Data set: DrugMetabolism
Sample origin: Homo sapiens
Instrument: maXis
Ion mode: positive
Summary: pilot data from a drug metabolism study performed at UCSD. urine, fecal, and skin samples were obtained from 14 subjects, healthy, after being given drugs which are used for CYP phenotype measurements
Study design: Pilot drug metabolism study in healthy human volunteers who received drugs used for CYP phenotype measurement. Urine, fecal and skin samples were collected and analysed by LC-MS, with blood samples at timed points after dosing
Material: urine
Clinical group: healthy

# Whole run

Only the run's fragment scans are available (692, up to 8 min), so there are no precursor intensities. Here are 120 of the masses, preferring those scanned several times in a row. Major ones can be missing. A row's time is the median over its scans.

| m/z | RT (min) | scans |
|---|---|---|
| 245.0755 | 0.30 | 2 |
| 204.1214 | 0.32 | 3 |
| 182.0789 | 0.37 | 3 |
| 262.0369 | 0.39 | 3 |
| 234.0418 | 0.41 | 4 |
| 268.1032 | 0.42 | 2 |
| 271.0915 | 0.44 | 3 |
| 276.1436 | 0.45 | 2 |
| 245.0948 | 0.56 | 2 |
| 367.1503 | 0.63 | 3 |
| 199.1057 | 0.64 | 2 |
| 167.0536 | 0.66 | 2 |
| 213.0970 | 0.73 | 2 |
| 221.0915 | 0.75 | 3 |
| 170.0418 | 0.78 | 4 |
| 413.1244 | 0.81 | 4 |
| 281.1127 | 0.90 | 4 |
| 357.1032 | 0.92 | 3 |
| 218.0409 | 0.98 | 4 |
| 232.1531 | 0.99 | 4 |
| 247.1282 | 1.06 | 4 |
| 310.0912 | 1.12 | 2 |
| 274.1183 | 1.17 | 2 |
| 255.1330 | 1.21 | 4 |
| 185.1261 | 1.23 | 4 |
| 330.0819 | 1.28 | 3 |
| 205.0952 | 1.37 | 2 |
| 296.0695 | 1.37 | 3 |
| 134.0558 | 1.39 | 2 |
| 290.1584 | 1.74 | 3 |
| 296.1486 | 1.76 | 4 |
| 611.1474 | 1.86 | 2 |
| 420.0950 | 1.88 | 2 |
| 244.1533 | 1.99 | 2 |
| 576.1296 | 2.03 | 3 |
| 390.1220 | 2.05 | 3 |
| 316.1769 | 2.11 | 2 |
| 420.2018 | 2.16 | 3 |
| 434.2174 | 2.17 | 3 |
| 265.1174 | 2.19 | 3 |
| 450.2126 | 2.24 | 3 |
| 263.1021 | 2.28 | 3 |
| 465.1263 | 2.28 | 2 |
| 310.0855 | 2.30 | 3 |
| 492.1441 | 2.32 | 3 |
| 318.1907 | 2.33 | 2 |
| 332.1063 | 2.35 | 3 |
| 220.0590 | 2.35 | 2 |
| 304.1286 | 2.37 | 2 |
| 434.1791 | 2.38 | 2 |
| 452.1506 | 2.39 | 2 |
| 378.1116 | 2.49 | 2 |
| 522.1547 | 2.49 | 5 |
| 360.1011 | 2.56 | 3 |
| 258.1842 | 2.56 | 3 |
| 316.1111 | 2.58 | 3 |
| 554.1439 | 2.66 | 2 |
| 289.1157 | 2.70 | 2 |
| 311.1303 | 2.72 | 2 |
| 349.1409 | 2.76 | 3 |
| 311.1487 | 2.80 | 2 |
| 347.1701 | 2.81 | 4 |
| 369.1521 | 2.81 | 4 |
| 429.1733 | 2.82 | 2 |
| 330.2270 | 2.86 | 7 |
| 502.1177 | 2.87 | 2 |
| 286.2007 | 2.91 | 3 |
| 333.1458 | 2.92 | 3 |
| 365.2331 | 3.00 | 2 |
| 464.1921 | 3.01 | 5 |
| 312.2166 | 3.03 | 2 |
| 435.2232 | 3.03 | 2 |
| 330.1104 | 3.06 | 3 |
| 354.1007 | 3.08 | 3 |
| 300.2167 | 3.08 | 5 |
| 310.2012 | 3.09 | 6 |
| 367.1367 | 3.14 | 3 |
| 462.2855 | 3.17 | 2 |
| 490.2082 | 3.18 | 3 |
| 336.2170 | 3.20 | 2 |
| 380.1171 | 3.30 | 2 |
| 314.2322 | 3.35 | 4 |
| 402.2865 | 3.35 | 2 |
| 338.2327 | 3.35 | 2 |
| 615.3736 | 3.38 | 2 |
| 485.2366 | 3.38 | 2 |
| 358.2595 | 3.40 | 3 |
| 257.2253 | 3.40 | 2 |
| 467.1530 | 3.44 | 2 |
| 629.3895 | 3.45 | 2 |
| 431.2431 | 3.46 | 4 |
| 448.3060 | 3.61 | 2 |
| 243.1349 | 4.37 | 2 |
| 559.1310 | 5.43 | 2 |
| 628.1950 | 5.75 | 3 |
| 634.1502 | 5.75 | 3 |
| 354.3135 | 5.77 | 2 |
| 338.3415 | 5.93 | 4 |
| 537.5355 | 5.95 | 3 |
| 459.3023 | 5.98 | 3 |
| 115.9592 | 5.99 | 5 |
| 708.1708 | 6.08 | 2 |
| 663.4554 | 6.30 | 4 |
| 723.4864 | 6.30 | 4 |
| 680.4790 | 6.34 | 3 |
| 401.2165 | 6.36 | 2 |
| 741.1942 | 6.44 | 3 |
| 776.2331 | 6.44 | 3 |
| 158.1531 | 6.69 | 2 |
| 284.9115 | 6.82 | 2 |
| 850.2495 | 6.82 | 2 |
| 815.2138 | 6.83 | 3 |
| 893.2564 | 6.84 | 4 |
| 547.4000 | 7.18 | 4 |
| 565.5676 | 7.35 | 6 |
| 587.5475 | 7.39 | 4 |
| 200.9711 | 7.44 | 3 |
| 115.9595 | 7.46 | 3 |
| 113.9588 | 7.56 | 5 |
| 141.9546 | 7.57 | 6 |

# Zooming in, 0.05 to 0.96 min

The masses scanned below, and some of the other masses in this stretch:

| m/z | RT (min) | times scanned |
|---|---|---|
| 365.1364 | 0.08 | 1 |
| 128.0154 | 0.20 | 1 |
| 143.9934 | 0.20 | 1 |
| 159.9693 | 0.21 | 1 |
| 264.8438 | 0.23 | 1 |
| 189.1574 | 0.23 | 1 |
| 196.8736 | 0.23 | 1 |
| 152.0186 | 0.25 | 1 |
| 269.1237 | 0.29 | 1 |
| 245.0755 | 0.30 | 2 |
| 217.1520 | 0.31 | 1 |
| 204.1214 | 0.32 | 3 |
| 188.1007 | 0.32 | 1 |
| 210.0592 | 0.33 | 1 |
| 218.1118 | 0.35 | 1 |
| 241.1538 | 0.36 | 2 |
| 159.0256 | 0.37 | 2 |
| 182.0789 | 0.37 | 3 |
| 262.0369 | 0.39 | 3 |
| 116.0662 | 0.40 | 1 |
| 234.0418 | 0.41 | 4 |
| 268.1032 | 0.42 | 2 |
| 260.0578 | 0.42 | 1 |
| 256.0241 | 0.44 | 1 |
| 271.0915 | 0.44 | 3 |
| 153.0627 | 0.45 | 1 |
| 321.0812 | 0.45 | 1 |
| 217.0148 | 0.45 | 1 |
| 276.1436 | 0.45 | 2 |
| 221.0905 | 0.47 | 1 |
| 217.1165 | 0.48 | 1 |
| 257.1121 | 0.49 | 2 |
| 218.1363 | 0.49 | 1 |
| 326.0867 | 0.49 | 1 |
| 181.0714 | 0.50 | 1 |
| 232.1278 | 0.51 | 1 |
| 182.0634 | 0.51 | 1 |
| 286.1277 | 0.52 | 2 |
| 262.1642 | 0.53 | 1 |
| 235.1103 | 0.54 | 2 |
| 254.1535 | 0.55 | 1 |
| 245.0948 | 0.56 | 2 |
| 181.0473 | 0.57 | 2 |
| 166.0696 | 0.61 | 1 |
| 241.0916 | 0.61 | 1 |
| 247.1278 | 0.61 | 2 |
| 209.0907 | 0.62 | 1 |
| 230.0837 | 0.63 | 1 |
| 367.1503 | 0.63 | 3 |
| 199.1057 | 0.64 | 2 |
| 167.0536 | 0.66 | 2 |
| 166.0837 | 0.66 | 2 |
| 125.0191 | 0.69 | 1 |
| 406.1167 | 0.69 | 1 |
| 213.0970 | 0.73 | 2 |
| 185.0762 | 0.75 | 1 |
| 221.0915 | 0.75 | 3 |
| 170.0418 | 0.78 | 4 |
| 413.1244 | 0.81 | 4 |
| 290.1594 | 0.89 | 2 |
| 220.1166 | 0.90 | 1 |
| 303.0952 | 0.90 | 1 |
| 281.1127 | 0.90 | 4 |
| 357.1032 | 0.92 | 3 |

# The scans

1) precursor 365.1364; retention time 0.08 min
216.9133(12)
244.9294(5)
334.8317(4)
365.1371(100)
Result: Composition C20H22NaO5+; not identified further. This ion alone may not settle the call.

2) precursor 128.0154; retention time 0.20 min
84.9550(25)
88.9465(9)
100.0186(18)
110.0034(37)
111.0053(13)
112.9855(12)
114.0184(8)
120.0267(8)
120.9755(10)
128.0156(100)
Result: Composition C5H6NOS+; not identified further. A better scan would help confirm this.

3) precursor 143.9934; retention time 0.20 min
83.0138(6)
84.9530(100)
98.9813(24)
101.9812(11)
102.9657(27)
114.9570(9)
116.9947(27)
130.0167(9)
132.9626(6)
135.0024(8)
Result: Likely inorganic or metal-containing ion. A better scan would help confirm this.

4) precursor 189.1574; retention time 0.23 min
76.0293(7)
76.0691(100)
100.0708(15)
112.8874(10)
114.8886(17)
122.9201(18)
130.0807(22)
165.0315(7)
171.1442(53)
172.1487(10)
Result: Tentative composition C9H21N2O2+. A better scan would help confirm this.

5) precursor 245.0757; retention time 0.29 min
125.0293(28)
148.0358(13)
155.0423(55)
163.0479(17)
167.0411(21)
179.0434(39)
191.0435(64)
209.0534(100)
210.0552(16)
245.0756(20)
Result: Level 3: C9H12N2O6 | [M+H]+ | Pseudouridine or isomer | OCC1OC(c2cnc(O)nc2O)C(O)C1O.
Fragment ions:
- 163.0479 = C8H7N2O2+
- 179.0434 = C8H7N2O3+
- 191.0435 = C9H7N2O3+ (3 H2O lost)
- 209.0534 = C9H9N2O4+ (2 H2O lost)
- 245.0756 = C9H13N2O6+ precursor

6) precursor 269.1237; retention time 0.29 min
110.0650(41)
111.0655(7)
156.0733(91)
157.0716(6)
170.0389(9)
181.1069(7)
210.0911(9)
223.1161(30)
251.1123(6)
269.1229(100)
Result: Tentative composition C11H17N4O4+. A better scan would help confirm this.

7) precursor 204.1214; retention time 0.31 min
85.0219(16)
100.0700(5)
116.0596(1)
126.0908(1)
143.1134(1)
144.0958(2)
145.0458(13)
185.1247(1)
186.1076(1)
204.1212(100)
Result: Composition C9H18NO4+; not identified further.

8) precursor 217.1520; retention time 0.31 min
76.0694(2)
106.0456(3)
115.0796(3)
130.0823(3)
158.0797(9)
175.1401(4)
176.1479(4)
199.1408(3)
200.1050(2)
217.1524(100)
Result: Mass differences fit H2O to 199.1408, C2H2O to 175.1401. Formula: undetermined. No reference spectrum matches.

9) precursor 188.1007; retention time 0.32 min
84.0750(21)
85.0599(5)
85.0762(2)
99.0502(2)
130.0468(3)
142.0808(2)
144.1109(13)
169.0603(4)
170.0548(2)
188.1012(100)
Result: Mass differences fit CO2 to 144.1109. Small ions: 144.1109 C6H14N3O+. Formula: undetermined. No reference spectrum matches.

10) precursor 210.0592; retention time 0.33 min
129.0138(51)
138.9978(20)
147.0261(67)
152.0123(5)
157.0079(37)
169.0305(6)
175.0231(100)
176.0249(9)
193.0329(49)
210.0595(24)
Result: Tentative composition C6H12NO7+. This ion alone may not settle the call. Much of the strong signal is not assigned to this ion.

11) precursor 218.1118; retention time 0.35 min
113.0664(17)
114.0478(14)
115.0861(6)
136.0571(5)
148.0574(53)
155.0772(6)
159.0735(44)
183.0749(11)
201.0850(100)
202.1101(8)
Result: Mass differences fit NH3 to 201.0850, H2O + NH3 to 183.0749. Small ions: 115.0861 C5H11N2O+. Formula: undetermined. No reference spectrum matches.

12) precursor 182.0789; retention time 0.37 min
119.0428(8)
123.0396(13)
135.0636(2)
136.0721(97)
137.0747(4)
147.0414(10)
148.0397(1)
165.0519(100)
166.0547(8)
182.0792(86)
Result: Tentative composition C9H12NO3+. A better scan would help confirm this.

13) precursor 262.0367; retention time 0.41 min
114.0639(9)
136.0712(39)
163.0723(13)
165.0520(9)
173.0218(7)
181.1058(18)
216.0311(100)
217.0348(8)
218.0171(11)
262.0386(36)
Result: Tentative composition C9H12NO6S+.
Candidates for C9H11NO6S [M+H]+, with the chance of each:
- tyrosine O-sulfate, NC(Cc1ccc(OS(=O)(=O)O)cc1)C(=O)O 43%
- 2-amino-3-(2-sulfooxyphenyl)propanoic acid, NC(Cc1ccccc1OS(=O)(=O)O)C(=O)O 6%
- N-sulfotyrosine, O=C(O)C(Cc1ccc(O)cc1)NS(=O)(=O)O 3%
- other 48%
Fragment ions:
- 216.0311 = C8H10NO4S+ (CH2O2 lost)
- 262.0386 = C9H12NO6S+ precursor

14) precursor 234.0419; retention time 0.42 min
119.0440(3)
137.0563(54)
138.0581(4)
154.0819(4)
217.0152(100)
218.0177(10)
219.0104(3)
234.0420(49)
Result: Composition C8H12NO5S+; not identified further. A better scan would help confirm this.
Fragment ions:
- 217.0152 = C8H9O5S+ (NH3 lost)
- 234.0420 = C8H12NO5S+ precursor

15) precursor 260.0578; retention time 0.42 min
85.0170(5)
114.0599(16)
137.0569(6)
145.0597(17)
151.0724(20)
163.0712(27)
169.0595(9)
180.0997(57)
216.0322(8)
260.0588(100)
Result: Composition C10H14NO5S+; not identified further. A better scan would help confirm this.

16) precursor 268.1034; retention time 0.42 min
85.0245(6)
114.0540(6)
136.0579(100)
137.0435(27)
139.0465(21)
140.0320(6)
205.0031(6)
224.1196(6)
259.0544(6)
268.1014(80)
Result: [M+H]+ of C10H13N5O4; probably Adenosine, Nc1ncnc2c1ncn2C1OC(CO)C(O)C1O or a near isomer.
Candidates for C10H13N5O4 [M+H]+, with the chance of each:
- Adenosine, Nc1ncnc2c1ncn2C1OC(CO)C(O)C1O 47%
- other 53%
Fragment ions:
- 114.0540 = C5H8NO2+
- 137.0435 = C5H5N4O+
- 268.1014 = C10H14N5O4+ precursor

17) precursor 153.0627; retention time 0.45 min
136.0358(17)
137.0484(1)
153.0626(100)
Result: Tentative composition C5H10N2NaO2+. A better scan would help confirm this.
Fragment ions:
- 136.0358 = C5H7NNaO2+ (NH3 lost)
- 153.0626 = C5H10N2NaO2+ precursor

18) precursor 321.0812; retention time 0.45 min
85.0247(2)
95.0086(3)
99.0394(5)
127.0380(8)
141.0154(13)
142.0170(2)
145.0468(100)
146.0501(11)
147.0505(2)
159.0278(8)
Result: C12H17O10+; most likely C12H16O10 as [M+H]+. No structure assigned. Much of the strong signal is not assigned to this ion.

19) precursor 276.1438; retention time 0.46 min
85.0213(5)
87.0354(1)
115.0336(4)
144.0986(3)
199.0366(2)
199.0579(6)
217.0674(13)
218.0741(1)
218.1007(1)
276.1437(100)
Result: Tentative composition C12H22NO6+. Class: Fatty Acyls.
Fragment ions:
- 199.0579 = C9H11O5+
- 217.0674 = C9H13O6+ (C3H9N lost)
- 218.1007 = C9H16NO5+ (C3H6O lost)
- 276.1437 = C12H22NO6+ precursor

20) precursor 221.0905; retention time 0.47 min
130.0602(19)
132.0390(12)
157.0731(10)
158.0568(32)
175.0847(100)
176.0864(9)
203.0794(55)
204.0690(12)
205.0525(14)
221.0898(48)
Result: C11H13N2O3+; most likely C11H12N2O3 as [M+H]+. No structure assigned. A better scan would help confirm this.
Candidates for C11H12N2O3 [M+H]+, with the chance of each:
- Oxindolylalanine, NC(CC1C(=O)Nc2ccccc21)C(=O)O 34%
- 2-amino-3-(3-hydroxyindol-3-yl)propanoic acid, NC(CC1(O)C=Nc2ccccc21)C(=O)O 5%
- O=CC1CC2(O)c3ccccc3NC2(O)N1 3%
- other 58%
Fragment ions:
- 175.0847 = C10H11N2O+ (CH2O2 lost)
- 203.0794 = C11H11N2O2+ (H2O lost)
- 221.0898 = C11H13N2O3+ precursor

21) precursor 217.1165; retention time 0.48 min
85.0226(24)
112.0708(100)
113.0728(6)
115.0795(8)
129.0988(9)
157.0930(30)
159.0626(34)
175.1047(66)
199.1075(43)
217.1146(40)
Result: Composition C9H17N2O4+; not identified further. A better scan would help confirm this. Much of the strong signal is not assigned to this ion.

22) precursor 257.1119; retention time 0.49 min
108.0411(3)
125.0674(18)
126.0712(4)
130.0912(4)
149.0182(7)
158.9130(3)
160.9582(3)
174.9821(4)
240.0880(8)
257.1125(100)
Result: Tentative composition C11H17N2O5+.

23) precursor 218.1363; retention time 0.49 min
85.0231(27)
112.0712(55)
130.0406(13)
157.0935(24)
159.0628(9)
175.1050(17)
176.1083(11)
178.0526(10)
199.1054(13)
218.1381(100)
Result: Composition C10H20NO4+; not identified further. Much of the strong signal is not assigned to this ion.

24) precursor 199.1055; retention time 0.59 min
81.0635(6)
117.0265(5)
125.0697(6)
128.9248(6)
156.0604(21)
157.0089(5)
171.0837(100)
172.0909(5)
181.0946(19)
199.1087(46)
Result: Tentative composition C9H15N2O3+. Much of the strong signal is not assigned to this ion.

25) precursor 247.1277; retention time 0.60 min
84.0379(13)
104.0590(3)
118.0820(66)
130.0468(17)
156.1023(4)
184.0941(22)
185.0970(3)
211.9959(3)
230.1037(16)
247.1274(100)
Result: C10H19N2O5+; most likely C10H18N2O5 as [M+H]+. No structure assigned.

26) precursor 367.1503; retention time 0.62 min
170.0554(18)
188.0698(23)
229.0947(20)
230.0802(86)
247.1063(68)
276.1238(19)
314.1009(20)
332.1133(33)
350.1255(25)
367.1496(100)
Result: [M+H]+ of C17H22N2O7; a weak lead is Tryptophan 2-C-mannoside, NC(Cc1c(C2OC(CO)C(O)C(O)C2O)[nH]c2ccccc12)C(=O)O or something close to it.
Candidates for C17H22N2O7 [M+H]+, with the chance of each:
- Tryptophan 2-C-mannoside, NC(Cc1c(C2OC(CO)C(O)C(O)C2O)[nH]c2ccccc12)C(=O)O 41%
- O=C(O)C1Cc2c([nH]c3ccccc23)C(C(O)C(O)C(O)C(O)CO)N1 9%
- other 50%
Fragment ions:
- 188.0698 = C11H10NO2+
- 229.0947 = C13H13N2O2+
- 230.0802 = C13H12NO3+
- 247.1063 = C13H15N2O3+
- 276.1238 = C15H18NO4+ (C2H5NO3 lost)
- 314.1009 = C17H16NO5+ (2 H2O + NH3 lost)
- 332.1133 = C17H18NO6+ (H2O + NH3 lost)
- 350.1255 = C17H20NO7+ (NH3 lost)
- 367.1496 = C17H23N2O7+ precursor

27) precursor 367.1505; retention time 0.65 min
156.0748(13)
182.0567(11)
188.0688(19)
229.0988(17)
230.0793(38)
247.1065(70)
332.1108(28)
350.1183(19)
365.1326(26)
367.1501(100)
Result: [M+H]+ of C17H22N2O7; a weak lead is Tryptophan 2-C-mannoside, NC(Cc1c(C2OC(CO)C(O)C(O)C2O)[nH]c2ccccc12)C(=O)O or something close to it.
Candidates for C17H22N2O7 [M+H]+, with the chance of each:
- Tryptophan 2-C-mannoside, NC(Cc1c(C2OC(CO)C(O)C(O)C2O)[nH]c2ccccc12)C(=O)O 39%
- O=C(O)C1Cc2c([nH]c3ccccc23)C(C(O)C(O)C(O)C(O)CO)N1 9%
- other 52%
Fragment ions:
- 188.0688 = C11H10NO2+
- 230.0793 = C13H12NO3+
- 247.1065 = C13H15N2O3+
- 332.1108 = C17H18NO6+ (H2O + NH3 lost)
- 350.1183 = C17H20NO7+ (NH3 lost)
- 367.1501 = C17H23N2O7+ precursor

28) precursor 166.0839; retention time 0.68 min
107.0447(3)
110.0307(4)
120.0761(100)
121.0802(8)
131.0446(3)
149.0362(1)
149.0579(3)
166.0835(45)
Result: Formula candidates: C7H13NNaO2+, score 0.16. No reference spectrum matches.

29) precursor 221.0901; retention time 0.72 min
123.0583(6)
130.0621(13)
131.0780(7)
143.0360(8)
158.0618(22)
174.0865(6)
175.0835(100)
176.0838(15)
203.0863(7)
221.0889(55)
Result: Composition C11H13N2O3+; not identified further. A better scan would help confirm this.

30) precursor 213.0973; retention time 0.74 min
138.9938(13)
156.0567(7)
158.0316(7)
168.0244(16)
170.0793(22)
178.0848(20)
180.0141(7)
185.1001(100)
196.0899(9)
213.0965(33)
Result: Composition C8H13N4O3+; not identified further. A better scan would help confirm this.

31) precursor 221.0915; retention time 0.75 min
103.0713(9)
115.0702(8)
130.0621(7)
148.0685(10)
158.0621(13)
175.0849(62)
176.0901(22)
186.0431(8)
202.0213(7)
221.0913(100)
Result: Composition C11H13N2O3+; not identified further. A better scan would help confirm this.

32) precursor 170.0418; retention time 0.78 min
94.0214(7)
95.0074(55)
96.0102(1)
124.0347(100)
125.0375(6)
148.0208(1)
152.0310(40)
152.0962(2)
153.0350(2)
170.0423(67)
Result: Mass differences fit H2O to 152.0310, CH2O2 to 124.0347. Formula: undetermined. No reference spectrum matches.

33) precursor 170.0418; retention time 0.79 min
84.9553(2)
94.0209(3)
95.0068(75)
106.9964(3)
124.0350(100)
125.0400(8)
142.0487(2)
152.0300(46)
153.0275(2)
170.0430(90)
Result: Mass differences fit H2O to 152.0300, CH2O2 to 124.0350. Formula: undetermined. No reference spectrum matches.

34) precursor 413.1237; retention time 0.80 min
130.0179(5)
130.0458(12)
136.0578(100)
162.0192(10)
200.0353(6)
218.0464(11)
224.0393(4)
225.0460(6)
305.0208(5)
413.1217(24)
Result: C15H21N6O6S+; most likely C15H20N6O6S as [M+H]+. No structure assigned.
Candidates for C15H20N6O6S [M+H]+, with the chance of each:
- CC(=O)NC(CSCC1OC(n2cnc3c(N)ncnc32)C(O)C1O)C(=O)O (in silico) 22%
- other 78%
Fragment ions:
- 224.0393 = C7H6N5O4+
- 225.0460 = C13H9N2S+
- 305.0208 = C13H9N2O5S+
- 413.1217 = C15H21N6O6S+ precursor

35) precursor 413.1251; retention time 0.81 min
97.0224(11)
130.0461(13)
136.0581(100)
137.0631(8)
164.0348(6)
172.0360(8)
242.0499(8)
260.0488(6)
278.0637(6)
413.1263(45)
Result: C15H21N6O6S+; most likely C15H20N6O6S as [M+H]+. No structure assigned. A better scan would help confirm this.
Candidates for C15H20N6O6S [M+H]+, with the chance of each:
- CC(=O)NC(CSCC1OC(n2cnc3c(N)ncnc32)C(O)C1O)C(=O)O (in silico) 20%
- other 80%
Fragment ions:
- 164.0348 = C8H6NO3+
- 242.0499 = C7H8N5O5+
- 260.0488 = C12H10N3O2S+
- 413.1263 = C15H21N6O6S+ precursor

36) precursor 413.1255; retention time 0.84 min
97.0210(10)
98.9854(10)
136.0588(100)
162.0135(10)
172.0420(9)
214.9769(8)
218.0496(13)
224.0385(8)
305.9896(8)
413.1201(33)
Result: C15H21N6O6S+; most likely C15H20N6O6S as [M+H]+. No structure assigned. A better scan would help confirm this.
Candidates for C15H20N6O6S [M+H]+, with the chance of each:
- CC(=O)NC(CSCC1OC(n2cnc3c(N)ncnc32)C(O)C1O)C(=O)O (in silico) 20%
- other 80%
Fragment ions:
- 136.0588 = C4H10NO4+
- 162.0135 = C3H4N3O5+
- 172.0420 = C7H10NO2S+
- 413.1201 = C15H21N6O6S+ precursor

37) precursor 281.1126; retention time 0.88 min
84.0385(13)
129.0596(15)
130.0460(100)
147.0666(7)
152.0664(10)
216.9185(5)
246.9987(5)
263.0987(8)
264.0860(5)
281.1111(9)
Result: Composition C13H17N2O5+; not identified further. A better scan would help confirm this. Much of the strong signal is not assigned to this ion.

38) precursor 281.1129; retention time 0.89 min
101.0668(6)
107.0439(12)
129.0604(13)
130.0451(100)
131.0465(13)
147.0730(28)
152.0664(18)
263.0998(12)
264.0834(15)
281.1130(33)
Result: C13H17N2O5+; most likely C13H16N2O5 as [M+H]+. No structure assigned. Much of the strong signal is not assigned to this ion.

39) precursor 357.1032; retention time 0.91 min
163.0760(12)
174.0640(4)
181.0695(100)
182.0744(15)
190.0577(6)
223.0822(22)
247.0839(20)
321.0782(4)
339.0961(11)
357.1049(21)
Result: Mass differences fit C6H8O6 to 181.0695. Formula candidates: C13H17N4O8+, score 0.41; C16H16F3N2O4+, score 0.08. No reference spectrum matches.

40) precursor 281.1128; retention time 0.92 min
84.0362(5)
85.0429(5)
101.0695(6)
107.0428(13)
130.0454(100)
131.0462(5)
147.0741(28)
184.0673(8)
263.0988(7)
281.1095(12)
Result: Composition C13H17N2O5+; not identified further. A better scan would help confirm this. Much of the strong signal is not assigned to this ion.

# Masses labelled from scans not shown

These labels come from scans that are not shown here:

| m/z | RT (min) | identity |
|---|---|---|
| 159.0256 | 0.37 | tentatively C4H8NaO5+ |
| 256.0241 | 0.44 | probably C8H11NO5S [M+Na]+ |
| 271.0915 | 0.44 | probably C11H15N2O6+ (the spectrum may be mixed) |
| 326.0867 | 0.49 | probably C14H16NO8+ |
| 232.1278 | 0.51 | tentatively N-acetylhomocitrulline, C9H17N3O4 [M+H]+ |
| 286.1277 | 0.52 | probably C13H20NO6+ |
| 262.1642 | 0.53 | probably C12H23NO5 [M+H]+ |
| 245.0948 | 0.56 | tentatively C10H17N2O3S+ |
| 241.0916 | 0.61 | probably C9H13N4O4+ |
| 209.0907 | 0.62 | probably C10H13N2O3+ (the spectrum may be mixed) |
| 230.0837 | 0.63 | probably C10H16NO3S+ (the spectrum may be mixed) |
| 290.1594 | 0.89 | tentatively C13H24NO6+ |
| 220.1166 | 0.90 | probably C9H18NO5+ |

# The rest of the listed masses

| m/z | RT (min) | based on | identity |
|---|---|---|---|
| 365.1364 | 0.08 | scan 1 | probably C20H22NaO5+ |
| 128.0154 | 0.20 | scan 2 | probably C5H6NOS+ |
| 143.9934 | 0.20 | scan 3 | probably an inorganic or metal-containing ion |
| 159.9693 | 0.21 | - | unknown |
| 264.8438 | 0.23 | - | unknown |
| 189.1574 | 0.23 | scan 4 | tentatively C9H21N2O2+ |
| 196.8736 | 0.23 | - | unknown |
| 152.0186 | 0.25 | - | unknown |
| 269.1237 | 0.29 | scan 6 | tentatively C11H17N4O4+ |
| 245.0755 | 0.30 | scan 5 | tentatively Pseudouridine or an isomer, C9H12N2O6 [M+H]+ |
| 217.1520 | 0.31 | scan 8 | unknown |
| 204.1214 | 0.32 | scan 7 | probably C9H18NO4+ |
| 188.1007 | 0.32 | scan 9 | unknown |
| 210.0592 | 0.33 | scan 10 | tentatively C6H12NO7+ (the spectrum may be mixed) |
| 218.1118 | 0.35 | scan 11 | unknown |
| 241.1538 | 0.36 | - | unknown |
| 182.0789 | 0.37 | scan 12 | tentatively C9H12NO3+ |
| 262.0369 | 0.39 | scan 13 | tentatively C9H12NO6S+ |
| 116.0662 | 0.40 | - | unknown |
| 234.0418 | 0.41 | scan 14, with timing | probably [M+H]+ of the molecule that gives 256.0241 (C8H11NO5S) |
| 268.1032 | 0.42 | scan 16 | likely Adenosine or an isomer, C10H13N5O4 [M+H]+ |
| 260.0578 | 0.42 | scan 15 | probably C10H14NO5S+ |
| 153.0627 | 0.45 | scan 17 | tentatively C5H10N2NaO2+ |
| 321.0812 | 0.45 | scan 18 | probably C12H16O10 [M+H]+ (the spectrum may be mixed) |
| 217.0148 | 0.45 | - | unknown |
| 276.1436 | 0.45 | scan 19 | tentatively C12H22NO6+ |
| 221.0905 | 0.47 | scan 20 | probably C11H12N2O3 [M+H]+ |
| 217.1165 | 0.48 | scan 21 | probably C9H17N2O4+ (the spectrum may be mixed) |
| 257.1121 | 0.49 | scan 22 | tentatively C11H17N2O5+ |
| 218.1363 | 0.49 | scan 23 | probably C10H20NO4+ (the spectrum may be mixed) |
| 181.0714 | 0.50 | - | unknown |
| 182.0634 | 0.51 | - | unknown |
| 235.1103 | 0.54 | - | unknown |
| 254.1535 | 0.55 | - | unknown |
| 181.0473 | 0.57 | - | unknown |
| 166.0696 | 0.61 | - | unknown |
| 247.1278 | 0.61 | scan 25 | probably C10H18N2O5 [M+H]+ |
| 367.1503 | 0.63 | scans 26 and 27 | tentatively Tryptophan 2-C-mannoside or an isomer, C17H22N2O7 [M+H]+ |
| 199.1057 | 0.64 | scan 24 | tentatively C9H15N2O3+ (the spectrum may be mixed) |
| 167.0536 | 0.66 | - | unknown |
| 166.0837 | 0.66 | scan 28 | unknown |
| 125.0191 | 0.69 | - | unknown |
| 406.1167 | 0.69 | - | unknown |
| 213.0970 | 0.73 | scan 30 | probably C8H13N4O3+ |
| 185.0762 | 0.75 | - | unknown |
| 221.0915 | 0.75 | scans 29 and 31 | probably C11H13N2O3+ |
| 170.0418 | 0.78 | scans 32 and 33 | unknown |
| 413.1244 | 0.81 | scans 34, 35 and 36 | probably C15H20N6O6S [M+H]+ |
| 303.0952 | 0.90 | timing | probably [M+Na]+ of the molecule that gives 281.1127 (C13H16N2O5) |
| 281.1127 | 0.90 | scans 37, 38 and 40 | probably C13H16N2O5 [M+H]+ (the spectrum may be mixed) |
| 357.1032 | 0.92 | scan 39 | unknown |

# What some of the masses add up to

- At 0.44 min, 2 masses probably come from one molecule, C8H11NO5S: 256.0241 [M+Na]+ and 234.0418 [M+H]+.
- At 0.90 min, 2 masses probably come from one molecule, C13H16N2O5: 281.1127 [M+H]+ and 303.0952 [M+Na]+.